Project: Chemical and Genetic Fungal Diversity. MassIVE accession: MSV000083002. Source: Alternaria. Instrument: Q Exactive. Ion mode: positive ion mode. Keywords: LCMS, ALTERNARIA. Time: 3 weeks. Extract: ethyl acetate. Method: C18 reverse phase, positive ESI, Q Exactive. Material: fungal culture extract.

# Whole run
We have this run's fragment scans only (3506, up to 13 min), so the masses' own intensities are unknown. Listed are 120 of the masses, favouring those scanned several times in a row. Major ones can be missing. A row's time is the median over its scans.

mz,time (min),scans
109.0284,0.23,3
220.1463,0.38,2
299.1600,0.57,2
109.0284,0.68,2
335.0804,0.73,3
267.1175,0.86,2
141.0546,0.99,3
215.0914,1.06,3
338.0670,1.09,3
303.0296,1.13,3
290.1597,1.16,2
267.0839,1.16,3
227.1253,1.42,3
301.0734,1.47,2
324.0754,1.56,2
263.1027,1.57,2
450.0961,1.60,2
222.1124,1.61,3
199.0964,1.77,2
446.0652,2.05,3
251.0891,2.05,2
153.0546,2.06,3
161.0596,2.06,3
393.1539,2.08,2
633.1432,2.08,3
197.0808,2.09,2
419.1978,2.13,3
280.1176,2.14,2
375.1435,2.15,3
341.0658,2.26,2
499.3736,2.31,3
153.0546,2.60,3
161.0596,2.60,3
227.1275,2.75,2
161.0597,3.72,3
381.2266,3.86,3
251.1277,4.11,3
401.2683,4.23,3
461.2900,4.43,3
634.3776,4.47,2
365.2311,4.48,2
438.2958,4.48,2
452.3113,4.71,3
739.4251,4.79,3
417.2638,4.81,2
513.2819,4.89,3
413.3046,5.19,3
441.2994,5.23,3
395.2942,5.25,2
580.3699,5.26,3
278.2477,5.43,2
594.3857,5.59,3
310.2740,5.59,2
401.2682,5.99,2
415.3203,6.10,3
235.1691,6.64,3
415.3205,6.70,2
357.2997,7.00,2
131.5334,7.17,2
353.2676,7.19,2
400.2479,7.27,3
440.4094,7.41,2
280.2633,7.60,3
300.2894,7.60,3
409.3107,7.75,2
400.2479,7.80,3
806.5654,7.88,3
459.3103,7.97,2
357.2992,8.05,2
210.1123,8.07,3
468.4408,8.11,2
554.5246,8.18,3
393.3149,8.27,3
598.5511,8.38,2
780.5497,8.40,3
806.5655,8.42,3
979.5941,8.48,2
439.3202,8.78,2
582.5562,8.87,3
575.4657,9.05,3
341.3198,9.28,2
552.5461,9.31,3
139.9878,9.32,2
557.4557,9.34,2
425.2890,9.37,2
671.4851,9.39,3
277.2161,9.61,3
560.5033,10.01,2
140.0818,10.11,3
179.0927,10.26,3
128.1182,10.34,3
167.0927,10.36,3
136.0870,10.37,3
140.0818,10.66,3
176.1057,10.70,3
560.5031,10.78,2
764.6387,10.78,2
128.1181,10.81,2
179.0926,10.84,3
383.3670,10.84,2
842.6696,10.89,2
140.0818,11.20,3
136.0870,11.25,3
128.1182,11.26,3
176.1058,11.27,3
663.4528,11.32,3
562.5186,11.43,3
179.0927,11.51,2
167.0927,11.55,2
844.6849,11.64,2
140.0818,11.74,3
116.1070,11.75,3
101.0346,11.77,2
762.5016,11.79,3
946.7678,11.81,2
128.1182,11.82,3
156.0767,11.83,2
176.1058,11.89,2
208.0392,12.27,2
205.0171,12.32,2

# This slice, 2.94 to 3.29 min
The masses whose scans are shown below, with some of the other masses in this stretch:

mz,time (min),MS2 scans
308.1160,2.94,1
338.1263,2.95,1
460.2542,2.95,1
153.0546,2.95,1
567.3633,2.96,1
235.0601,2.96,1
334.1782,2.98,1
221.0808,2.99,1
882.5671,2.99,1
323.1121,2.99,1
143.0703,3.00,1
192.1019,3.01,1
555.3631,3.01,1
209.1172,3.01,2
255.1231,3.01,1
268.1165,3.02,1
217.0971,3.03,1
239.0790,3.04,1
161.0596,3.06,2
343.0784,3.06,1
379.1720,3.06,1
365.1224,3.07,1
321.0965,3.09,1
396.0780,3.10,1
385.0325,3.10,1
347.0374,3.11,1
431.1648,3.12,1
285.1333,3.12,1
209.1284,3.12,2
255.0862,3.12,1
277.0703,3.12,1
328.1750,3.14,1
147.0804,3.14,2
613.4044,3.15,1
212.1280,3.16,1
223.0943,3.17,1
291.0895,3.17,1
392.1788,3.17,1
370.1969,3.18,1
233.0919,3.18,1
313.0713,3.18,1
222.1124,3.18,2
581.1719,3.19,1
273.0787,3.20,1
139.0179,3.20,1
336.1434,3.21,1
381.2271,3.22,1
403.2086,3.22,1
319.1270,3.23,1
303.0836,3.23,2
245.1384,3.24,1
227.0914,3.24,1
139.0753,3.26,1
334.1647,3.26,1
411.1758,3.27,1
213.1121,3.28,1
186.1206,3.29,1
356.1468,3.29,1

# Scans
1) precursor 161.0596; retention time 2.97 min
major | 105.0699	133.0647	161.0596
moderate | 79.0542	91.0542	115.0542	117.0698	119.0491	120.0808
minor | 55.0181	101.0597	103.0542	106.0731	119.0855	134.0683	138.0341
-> Tentative formulas, best first: C10H9O2+, score 0.95. If C10H9O2+: assigned ions: 133.0647 C9H9O+, 119.0491 C8H7O+, 117.0698 C9H9+, 115.0542 C9H7+, 105.0699 C8H9+, 103.0542 C8H7+, 91.0542 C7H7+, 79.0542 C6H7+, 55.0181 C3H3O+. Losses from the precursor: CO to 133.0647, C2H2O to 119.0491, CH2O2 to 115.0542.

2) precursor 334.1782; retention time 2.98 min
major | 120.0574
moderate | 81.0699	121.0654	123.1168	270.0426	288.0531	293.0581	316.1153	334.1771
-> Ion C16H29ClNO4+, likely [M+H]+ of C16H28ClNO4; structure open. Confidence 0.73.
Peaks:
- 81.0699: C6H9+
- 120.0574: C5H11ClN+
- 121.0654: C8H9O+
- 123.1168: C9H15+
- 334.1771: C16H29ClNO4+ (precursor)
Chance of each structure for C16H28ClNO4 [M+H]+:
- CC1(C)CC(OC(=O)CCCC(=O)O)CC(C)(C)N1CCCl (in silico) 14%
- something else 86%

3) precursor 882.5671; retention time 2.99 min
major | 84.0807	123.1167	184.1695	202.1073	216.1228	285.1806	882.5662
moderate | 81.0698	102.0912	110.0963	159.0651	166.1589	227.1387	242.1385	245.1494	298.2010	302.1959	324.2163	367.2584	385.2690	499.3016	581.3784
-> Fragments with one fitting formula: 166.1589 C11H20N+, 159.0651 C7H11O4+, 123.1167 C9H15+, 110.0963 C7H12N+, 102.0912 C5H12NO+, 84.0807 C5H10N+, 81.0698 C6H9+. Commonly read as 84.0807 (lysine or pipecolate immonium), though other structures fit.

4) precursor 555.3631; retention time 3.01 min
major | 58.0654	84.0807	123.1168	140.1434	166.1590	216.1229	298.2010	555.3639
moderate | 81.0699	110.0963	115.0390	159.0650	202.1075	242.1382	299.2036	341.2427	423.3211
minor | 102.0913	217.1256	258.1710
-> Ion C29H51N2O8+, likely [M+H]+ of C29H50N2O8; structure open. Confidence 0.90.
Peaks:
- 58.0654: C3H8N+
- 81.0699: C6H9+
- 84.0807: C5H10N+
- 102.0913: C5H12NO+
- 110.0963: C7H12N+
- 115.0390: C5H7O3+
- 123.1168: C9H15+
- 140.1434: C9H18N+
- 159.0650: C7H11O4+
- 166.1590: C11H20N+
- 202.1075: C9H16NO4+
- 216.1229: C10H18NO4+
- 242.1382: C12H20NO4+
- 298.2010: C16H28NO4+
- 341.2427: C18H33N2O4+
- 423.3211: C24H43N2O4+
- 555.3639: C29H51N2O8+ (precursor)

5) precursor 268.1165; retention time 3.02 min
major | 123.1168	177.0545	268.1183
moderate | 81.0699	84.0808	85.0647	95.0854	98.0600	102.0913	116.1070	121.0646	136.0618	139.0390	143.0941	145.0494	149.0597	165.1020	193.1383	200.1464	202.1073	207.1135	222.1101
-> Ion formula probably C13H18NO5+. Confidence 0.63.
Peaks:
- 81.0699: C6H9+
- 84.0808: C5H10N+
- 85.0647: C5H9O+
- 95.0854: C7H11+
- 98.0600: C5H8NO+
- 102.0913: C5H12NO+
- 116.1070: C6H14NO+
- 121.0646: C8H9O+
- 123.1168: C9H15+
- 139.0390: C7H7O3+
- 145.0494: C6H9O4+
- 149.0597: C9H9O2+
- 177.0545: C10H9O3+
- 202.1073: C9H16NO4+
- 268.1183: C13H18NO5+ (precursor)

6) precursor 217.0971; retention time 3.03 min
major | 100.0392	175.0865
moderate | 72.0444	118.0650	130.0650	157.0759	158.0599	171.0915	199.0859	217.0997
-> [M+H]+ of C12H12N2O2, probably N-Acetyl-beta-oxotryptamine, CC(=O)NCC(=O)c1c[nH]c2ccccc12. Confidence 0.70. Likely class: Indoles and derivatives.
Peaks:
- 72.0444: C3H6NO+
- 100.0392: C4H6NO2+ (*C(=O)CNC(C)=O)
- 118.0650: C8H8N+ (*c1c[nH]c2ccccc12)
- 130.0650: C9H8N+ indolylmethyl (quinolinium)
- 157.0759: C10H9N2+
- 158.0599: C10H8NO+ (*CC(=O)c1c[nH]c2ccccc12)
- 171.0915: C11H11N2+
- 175.0865: C10H11N2O+
- 199.0859: C12H11N2O+
- 217.0997: C12H13N2O2+ (precursor)
Chance of each structure for C12H12N2O2 [M+H]+:
- N-Acetyl-beta-oxotryptamine, CC(=O)NCC(=O)c1c[nH]c2ccccc12 70%
- N-[(1S)-1-(1H-indol-3-yl)-2-oxoethyl]acetamide, CC(=O)NC(C=O)c1c[nH]c2ccccc12 4%
- something else 26%

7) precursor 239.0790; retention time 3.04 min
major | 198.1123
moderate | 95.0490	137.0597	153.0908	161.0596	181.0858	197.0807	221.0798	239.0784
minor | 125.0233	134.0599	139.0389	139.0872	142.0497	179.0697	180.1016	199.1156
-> Elutes with scan 6, and together they fit one molecule, C12H12N2O2, as [M+H]+ there and [M+Na]+ here. The ion is then C12H12N2NaO2+.

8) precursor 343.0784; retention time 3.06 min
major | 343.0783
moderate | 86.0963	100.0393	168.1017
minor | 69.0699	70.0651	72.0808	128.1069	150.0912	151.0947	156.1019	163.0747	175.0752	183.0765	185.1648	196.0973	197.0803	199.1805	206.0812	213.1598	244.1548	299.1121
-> Fragments with one fitting formula: 156.1019 C8H14NO2+, 150.0912 C9H12NO+, 128.1069 C7H14NO+, 100.0393 C4H6NO2+, 86.0963 C5H12N+, 72.0808 C4H10N+, 70.0651 C4H8N+, 69.0699 C5H9+. Commonly read as 86.0963 (leucine or isoleucine immonium), though other structures fit.

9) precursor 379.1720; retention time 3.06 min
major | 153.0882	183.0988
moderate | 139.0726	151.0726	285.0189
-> No annotation.

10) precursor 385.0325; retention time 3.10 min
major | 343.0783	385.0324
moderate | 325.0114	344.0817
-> Ion formula probably C14H16Cl2N2NaO5+. This ion alone may not settle the call. Much of the strong signal is not assigned to this ion.

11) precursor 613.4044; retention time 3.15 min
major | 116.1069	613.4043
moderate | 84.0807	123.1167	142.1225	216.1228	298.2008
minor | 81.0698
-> Ion C32H57N2O9+, likely [M+H]+ of C32H56N2O9; structure open. Confidence 0.78.
Peaks:
- 81.0698: C6H9+
- 84.0807: C5H10N+
- 116.1069: C6H14NO+
- 123.1167: C9H15+
- 142.1225: C8H16NO+
- 216.1228: C10H18NO4+
- 298.2008: C16H28NO4+
- 613.4043: C32H57N2O9+ (precursor)

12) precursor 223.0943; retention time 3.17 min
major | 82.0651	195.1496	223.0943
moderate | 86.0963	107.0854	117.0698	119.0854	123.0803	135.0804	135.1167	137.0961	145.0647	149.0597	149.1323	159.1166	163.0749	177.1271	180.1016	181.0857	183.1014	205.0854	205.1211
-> Fragments with one fitting formula: 137.0961 C9H13O+, 135.1167 C10H15+, 123.0803 C8H11O+, 107.0854 C8H11+, 86.0963 C5H12N+, 82.0651 C5H8N+. Commonly read as 86.0963 (leucine or isoleucine immonium), though other structures fit.

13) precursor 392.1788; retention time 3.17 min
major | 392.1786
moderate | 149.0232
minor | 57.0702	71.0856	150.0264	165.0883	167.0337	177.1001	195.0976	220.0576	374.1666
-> Ion C17H27N3NaO6+, likely [M+Na]+ of C17H27N3O6; structure open. This ion alone may not settle the call. Confidence 0.81.
Peaks:
- 57.0702: C4H9+
- 71.0856: C5H11+
- 149.0232: C8H5O3+
- 165.0883: C8H14NaO2+
- 167.0337: C8H7O4+
- 177.1001: C8H14N2NaO+
- 195.0976: C6H15N2O5+
- 220.0576: C9H11NNaO4+
- 392.1786: C17H27N3NaO6+ (precursor)

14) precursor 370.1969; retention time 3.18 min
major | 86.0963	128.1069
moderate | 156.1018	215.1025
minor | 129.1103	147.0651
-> Elutes with scan 13, and together they fit one molecule, C17H27N3O6, as [M+Na]+ there and [M+H]+ here. The ion is then C17H28N3O6+.
Peaks:
- 86.0963: C5H12N+
- 128.1069: C7H14NO+
- 147.0651: C6H11O4+
- 156.1018: C8H14NO2+
- 215.1025: C9H15N2O4+

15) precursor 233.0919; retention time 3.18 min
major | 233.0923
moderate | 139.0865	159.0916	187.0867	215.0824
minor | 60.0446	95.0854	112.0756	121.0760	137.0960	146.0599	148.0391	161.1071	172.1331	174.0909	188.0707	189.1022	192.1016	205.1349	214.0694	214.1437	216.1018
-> Ion C12H13N2O3+, likely [M+H]+ of C12H12N2O3; structure open. Confidence 0.86.
Peaks:
- 60.0446: C2H6NO+
- 112.0756: C6H10NO+
- 121.0760: C7H9N2+
- 137.0960: C9H13O+
- 146.0599: C9H8NO+
- 148.0391: C8H6NO2+
- 159.0916: C10H11N2+
- 161.1071: C10H13N2+
- 174.0909: C11H12NO+
- 187.0867: C11H11N2O+
- 188.0707: C11H10NO2+
- 189.1022: C11H13N2O+
- 215.0824: C12H11N2O2+
- 233.0923: C12H13N2O3+ (precursor)

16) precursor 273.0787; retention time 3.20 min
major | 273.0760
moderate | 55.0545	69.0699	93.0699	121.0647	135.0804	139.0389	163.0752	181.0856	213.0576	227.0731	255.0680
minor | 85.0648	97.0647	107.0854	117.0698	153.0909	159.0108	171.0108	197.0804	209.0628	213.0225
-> Tentative formulas, best first: C12H17O5S+, score 0.71. The first would be C12H16O5S as [M+H]+. If C12H17O5S+: fragments: 255.0680 C12H15O4S+, 227.0731 C11H15O3S+, 213.0576 C10H13O3S+, 213.0225 C9H9O4S+, 209.0628 C11H13O2S+, 197.0804 C10H13O4+, 181.0856 C10H13O3+, 171.0108 C7H7O3S+, 163.0752 C10H11O2+, 159.0108 C6H7O3S+, 153.0909 C9H13O2+, 139.0389 C7H7O3+, 135.0804 C9H11O+, 121.0647 C8H9O+, 117.0698 C9H9+, 107.0854 C8H11+, 97.0647 C6H9O+, 93.0699 C7H9+, 85.0648 C5H9O+, 69.0699 C5H9+, 55.0545 C4H7+. Losses from the precursor: H2O to 255.0680, CH2O2 to 227.0731, C2H4O2 to 213.0576, CH2O2 + H2O to 209.0628.

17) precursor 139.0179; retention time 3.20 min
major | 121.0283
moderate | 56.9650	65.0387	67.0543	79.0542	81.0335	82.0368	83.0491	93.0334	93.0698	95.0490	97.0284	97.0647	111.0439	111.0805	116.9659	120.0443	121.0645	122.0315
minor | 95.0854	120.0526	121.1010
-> Fragments with one fitting formula: 65.0387 C5H5+.

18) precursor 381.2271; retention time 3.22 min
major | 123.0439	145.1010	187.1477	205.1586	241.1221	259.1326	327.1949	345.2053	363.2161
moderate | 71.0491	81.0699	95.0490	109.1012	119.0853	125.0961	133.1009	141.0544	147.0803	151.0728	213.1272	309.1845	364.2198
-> The ion is C21H33O6+. Confidence 0.99.
Peaks:
- 71.0491: C4H7O+
- 81.0699: C6H9+
- 95.0490: C6H7O+
- 109.1012: C8H13+
- 119.0853: C9H11+
- 123.0439: C7H7O2+
- 125.0961: C8H13O+
- 133.1009: C10H13+
- 141.0544: C7H9O3+
- 145.1010: C11H13+
- 147.0803: C10H11O+
- 187.1477: C14H19+
- 205.1586: C14H21O+
- 309.1845: C21H25O2+
- 327.1949: C21H27O3+
- 345.2053: C21H29O4+
- 363.2161: C21H31O5+

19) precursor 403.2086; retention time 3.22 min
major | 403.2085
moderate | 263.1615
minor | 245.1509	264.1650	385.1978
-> Ion C21H32NaO6+, likely [M+Na]+ of C21H32O6; structure open. Confidence 0.98.
Peaks:
- 245.1509: C14H22NaO2+
- 263.1615: C14H24NaO3+
- 385.1978: C21H30NaO5+
- 403.2085: C21H32NaO6+ (precursor)

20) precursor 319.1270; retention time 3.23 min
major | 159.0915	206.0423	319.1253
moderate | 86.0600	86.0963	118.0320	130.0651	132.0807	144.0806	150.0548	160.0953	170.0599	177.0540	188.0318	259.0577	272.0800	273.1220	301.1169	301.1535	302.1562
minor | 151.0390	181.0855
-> Ion formula probably C14H20N2NaO5+. This scan alone may not settle the call. Confidence 0.72.
Peaks:
- 86.0600: C4H8NO+
- 86.0963: C5H12N+
- 130.0651: C9H8N+
- 132.0807: C9H10N+
- 144.0806: C10H10N+
- 150.0548: C8H8NO2+
- 151.0390: C8H7O3+
- 159.0915: C10H11N2+
- 170.0599: C11H8NO+
- 177.0540: C10H9O3+
- 181.0855: C10H13O3+
- 188.0318: C8H7NNaO3+
- 206.0423: C8H9NNaO4+
- 259.0577: C12H12NaO5+
- 319.1253: C14H20N2NaO5+ (precursor)

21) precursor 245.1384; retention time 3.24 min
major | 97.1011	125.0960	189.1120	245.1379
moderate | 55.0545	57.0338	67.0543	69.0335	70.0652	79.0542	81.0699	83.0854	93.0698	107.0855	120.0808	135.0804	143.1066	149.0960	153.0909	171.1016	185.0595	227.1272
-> Losses from the precursor: H2O to 227.1272, C6H10O5 to 83.0854. Fragments with one fitting formula: 171.1016 C9H15O3+, 143.1066 C8H15O2+, 125.0960 C8H13O+, 120.0808 C8H10N+, 107.0855 C8H11+, 97.1011 C7H13+, 93.0698 C7H9+, 83.0854 C6H11+, 81.0699 C6H9+, 79.0542 C6H7+, 70.0652 C4H8N+, 69.0335 C4H5O+, 67.0543 C5H7+, 57.0338 C3H5O+, 55.0545 C4H7+.

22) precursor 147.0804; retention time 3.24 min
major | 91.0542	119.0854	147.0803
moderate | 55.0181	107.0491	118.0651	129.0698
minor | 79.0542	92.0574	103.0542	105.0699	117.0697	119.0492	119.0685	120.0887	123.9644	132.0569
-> The ion is C10H11O+. Confidence 1.00.
Peaks:
- 55.0181: C3H3O+
- 79.0542: C6H7+
- 91.0542: C7H7+
- 103.0542: C8H7+
- 105.0699: C8H9+
- 107.0491: C7H7O+
- 117.0697: C9H9+
- 119.0492: C8H7O+
- 119.0854: C9H11+
- 129.0698: C10H9+
- 132.0569: C9H8O+•
- 147.0803: C10H11O+ (precursor)

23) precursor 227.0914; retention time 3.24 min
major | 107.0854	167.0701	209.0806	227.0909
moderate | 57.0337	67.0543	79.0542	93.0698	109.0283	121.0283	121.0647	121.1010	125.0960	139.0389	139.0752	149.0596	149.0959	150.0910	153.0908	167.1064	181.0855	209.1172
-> Ion C11H15O5+, likely [M+H]+ of C11H14O5; structure open. Confidence 0.97. Likely class: Pyrans.
Peaks:
- 57.0337: C3H5O+
- 67.0543: C5H7+
- 79.0542: C6H7+
- 93.0698: C7H9+
- 107.0854: C8H11+
- 109.0283: C6H5O2+
- 121.0283: C7H5O2+
- 121.0647: C8H9O+
- 125.0960: C8H13O+
- 139.0389: C7H7O3+
- 139.0752: C8H11O2+
- 149.0596: C9H9O2+
- 149.0959: C10H13O+
- 153.0908: C9H13O2+
- 167.0701: C9H11O3+
- 181.0855: C10H13O3+
- 209.0806: C11H13O4+
- 227.0909: C11H15O5+ (precursor)

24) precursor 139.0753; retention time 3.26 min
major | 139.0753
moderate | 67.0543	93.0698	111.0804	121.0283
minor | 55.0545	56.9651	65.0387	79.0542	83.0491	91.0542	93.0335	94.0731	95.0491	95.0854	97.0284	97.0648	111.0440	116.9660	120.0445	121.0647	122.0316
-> The ion is C8H11O2+. Confidence 1.00.
Peaks:
- 55.0545: C4H7+
- 65.0387: C5H5+
- 67.0543: C5H7+
- 79.0542: C6H7+
- 83.0491: C5H7O+
- 91.0542: C7H7+
- 93.0335: C6H5O+
- 93.0698: C7H9+
- 95.0491: C6H7O+
- 95.0854: C7H11+
- 97.0284: C5H5O2+
- 97.0648: C6H9O+
- 111.0440: C6H7O2+
- 111.0804: C7H11O+
- 121.0647: C8H9O+
- 139.0753: C8H11O2+ (precursor)

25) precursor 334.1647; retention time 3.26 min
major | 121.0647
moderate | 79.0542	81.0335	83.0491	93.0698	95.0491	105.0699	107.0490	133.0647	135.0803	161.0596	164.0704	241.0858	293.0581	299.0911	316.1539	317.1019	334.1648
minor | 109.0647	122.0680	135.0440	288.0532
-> The ion is C18H24NO5+. Confidence 1.00.
Peaks:
- 79.0542: C6H7+
- 81.0335: C5H5O+
- 83.0491: C5H7O+
- 93.0698: C7H9+
- 95.0491: C6H7O+
- 105.0699: C8H9+
- 107.0490: C7H7O+
- 109.0647: C7H9O+
- 121.0647: C8H9O+
- 133.0647: C9H9O+
- 135.0440: C8H7O2+
- 135.0803: C9H11O+
- 161.0596: C10H9O2+
- 164.0704: C9H10NO2+
- 241.0858: C15H13O3+
- 316.1539: C18H22NO4+
- 334.1648: C18H24NO5+ (precursor)

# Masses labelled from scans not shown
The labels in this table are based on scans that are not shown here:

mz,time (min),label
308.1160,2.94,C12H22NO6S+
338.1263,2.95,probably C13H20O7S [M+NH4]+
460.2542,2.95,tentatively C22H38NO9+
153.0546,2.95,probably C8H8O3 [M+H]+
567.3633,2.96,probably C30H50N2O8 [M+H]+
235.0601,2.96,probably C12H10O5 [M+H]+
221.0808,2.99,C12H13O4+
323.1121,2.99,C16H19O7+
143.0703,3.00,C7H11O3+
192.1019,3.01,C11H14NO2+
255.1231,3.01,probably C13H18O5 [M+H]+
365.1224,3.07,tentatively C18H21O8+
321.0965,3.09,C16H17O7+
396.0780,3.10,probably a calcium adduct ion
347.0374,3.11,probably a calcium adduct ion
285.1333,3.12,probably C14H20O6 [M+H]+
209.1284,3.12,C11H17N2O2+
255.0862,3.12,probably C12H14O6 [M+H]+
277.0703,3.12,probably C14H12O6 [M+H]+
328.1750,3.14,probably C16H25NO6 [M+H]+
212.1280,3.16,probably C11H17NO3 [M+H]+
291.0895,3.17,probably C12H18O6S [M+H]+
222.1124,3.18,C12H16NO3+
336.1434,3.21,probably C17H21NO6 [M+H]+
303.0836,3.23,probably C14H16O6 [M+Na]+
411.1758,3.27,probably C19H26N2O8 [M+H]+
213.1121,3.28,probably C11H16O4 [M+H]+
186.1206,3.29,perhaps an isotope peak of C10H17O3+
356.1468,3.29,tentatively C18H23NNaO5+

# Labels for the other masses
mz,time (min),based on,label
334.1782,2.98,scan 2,probably C16H28ClNO4 [M+H]+
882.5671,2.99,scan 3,unknown
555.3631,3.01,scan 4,probably C29H50N2O8 [M+H]+
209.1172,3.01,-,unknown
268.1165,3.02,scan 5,tentatively C13H18NO5+
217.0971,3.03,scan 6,"likely N-Acetyl-beta-oxotryptamine, C12H12N2O2 [M+H]+"
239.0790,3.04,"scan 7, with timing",probably [M+Na]+ of the molecule that gives 217.0971 (likely N-Acetyl-beta-oxotryptamine)
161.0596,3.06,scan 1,unknown
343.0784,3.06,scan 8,unknown
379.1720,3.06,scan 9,unknown
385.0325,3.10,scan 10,tentatively C14H16Cl2N2NaO5+ (the spectrum may be mixed)
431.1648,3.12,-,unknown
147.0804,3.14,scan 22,C10H11O+
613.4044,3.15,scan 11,probably C32H56N2O9 [M+H]+
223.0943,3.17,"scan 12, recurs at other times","unknown (perhaps background, or a peak's tail)"
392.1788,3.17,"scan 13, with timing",probably [M+Na]+ of the molecule that gives 370.1969 (C17H27N3O6)
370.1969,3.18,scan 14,probably C17H27N3O6 [M+H]+
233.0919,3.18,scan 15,probably C12H12N2O3 [M+H]+
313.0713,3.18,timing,probably [M+Na]+ of the molecule that gives 291.0895 (C12H18O6S)
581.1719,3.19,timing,probably [2M+H]+ of the molecule that gives 291.0895 (C12H18O6S)
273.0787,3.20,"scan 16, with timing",probably [M+H-H2O]+ of the molecule that gives 291.0895 (C12H18O6S)
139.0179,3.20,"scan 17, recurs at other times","unknown (perhaps background, or a peak's tail)"
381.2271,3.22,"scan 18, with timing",probably [M+H]+ of the molecule that gives 403.2086 (C21H32O6)
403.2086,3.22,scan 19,probably C21H32O6 [M+Na]+
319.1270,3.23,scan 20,tentatively C14H20N2NaO5+
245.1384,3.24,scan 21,unknown
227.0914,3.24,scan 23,probably C11H14O5 [M+H]+
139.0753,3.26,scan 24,C8H11O2+
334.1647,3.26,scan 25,C18H24NO5+

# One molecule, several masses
- At 3.03 min, 2 masses probably come from one molecule, likely N-Acetyl-beta-oxotryptamine (C12H12N2O2): 217.0971 [M+H]+ and 239.0790 [M+Na]+.
- At 3.17 min, 4 masses probably come from one molecule, C12H18O6S: 291.0895 [M+H]+, 313.0713 [M+Na]+, 273.0787 [M+H-H2O]+ and 581.1719 [2M+H]+.
- At 3.18 min, 2 masses probably come from one molecule, C17H27N3O6: 370.1969 [M+H]+ and 392.1788 [M+Na]+.
- At 3.22 min, 2 masses probably come from one molecule, C21H32O6: 403.2086 [M+Na]+ and 381.2271 [M+H]+.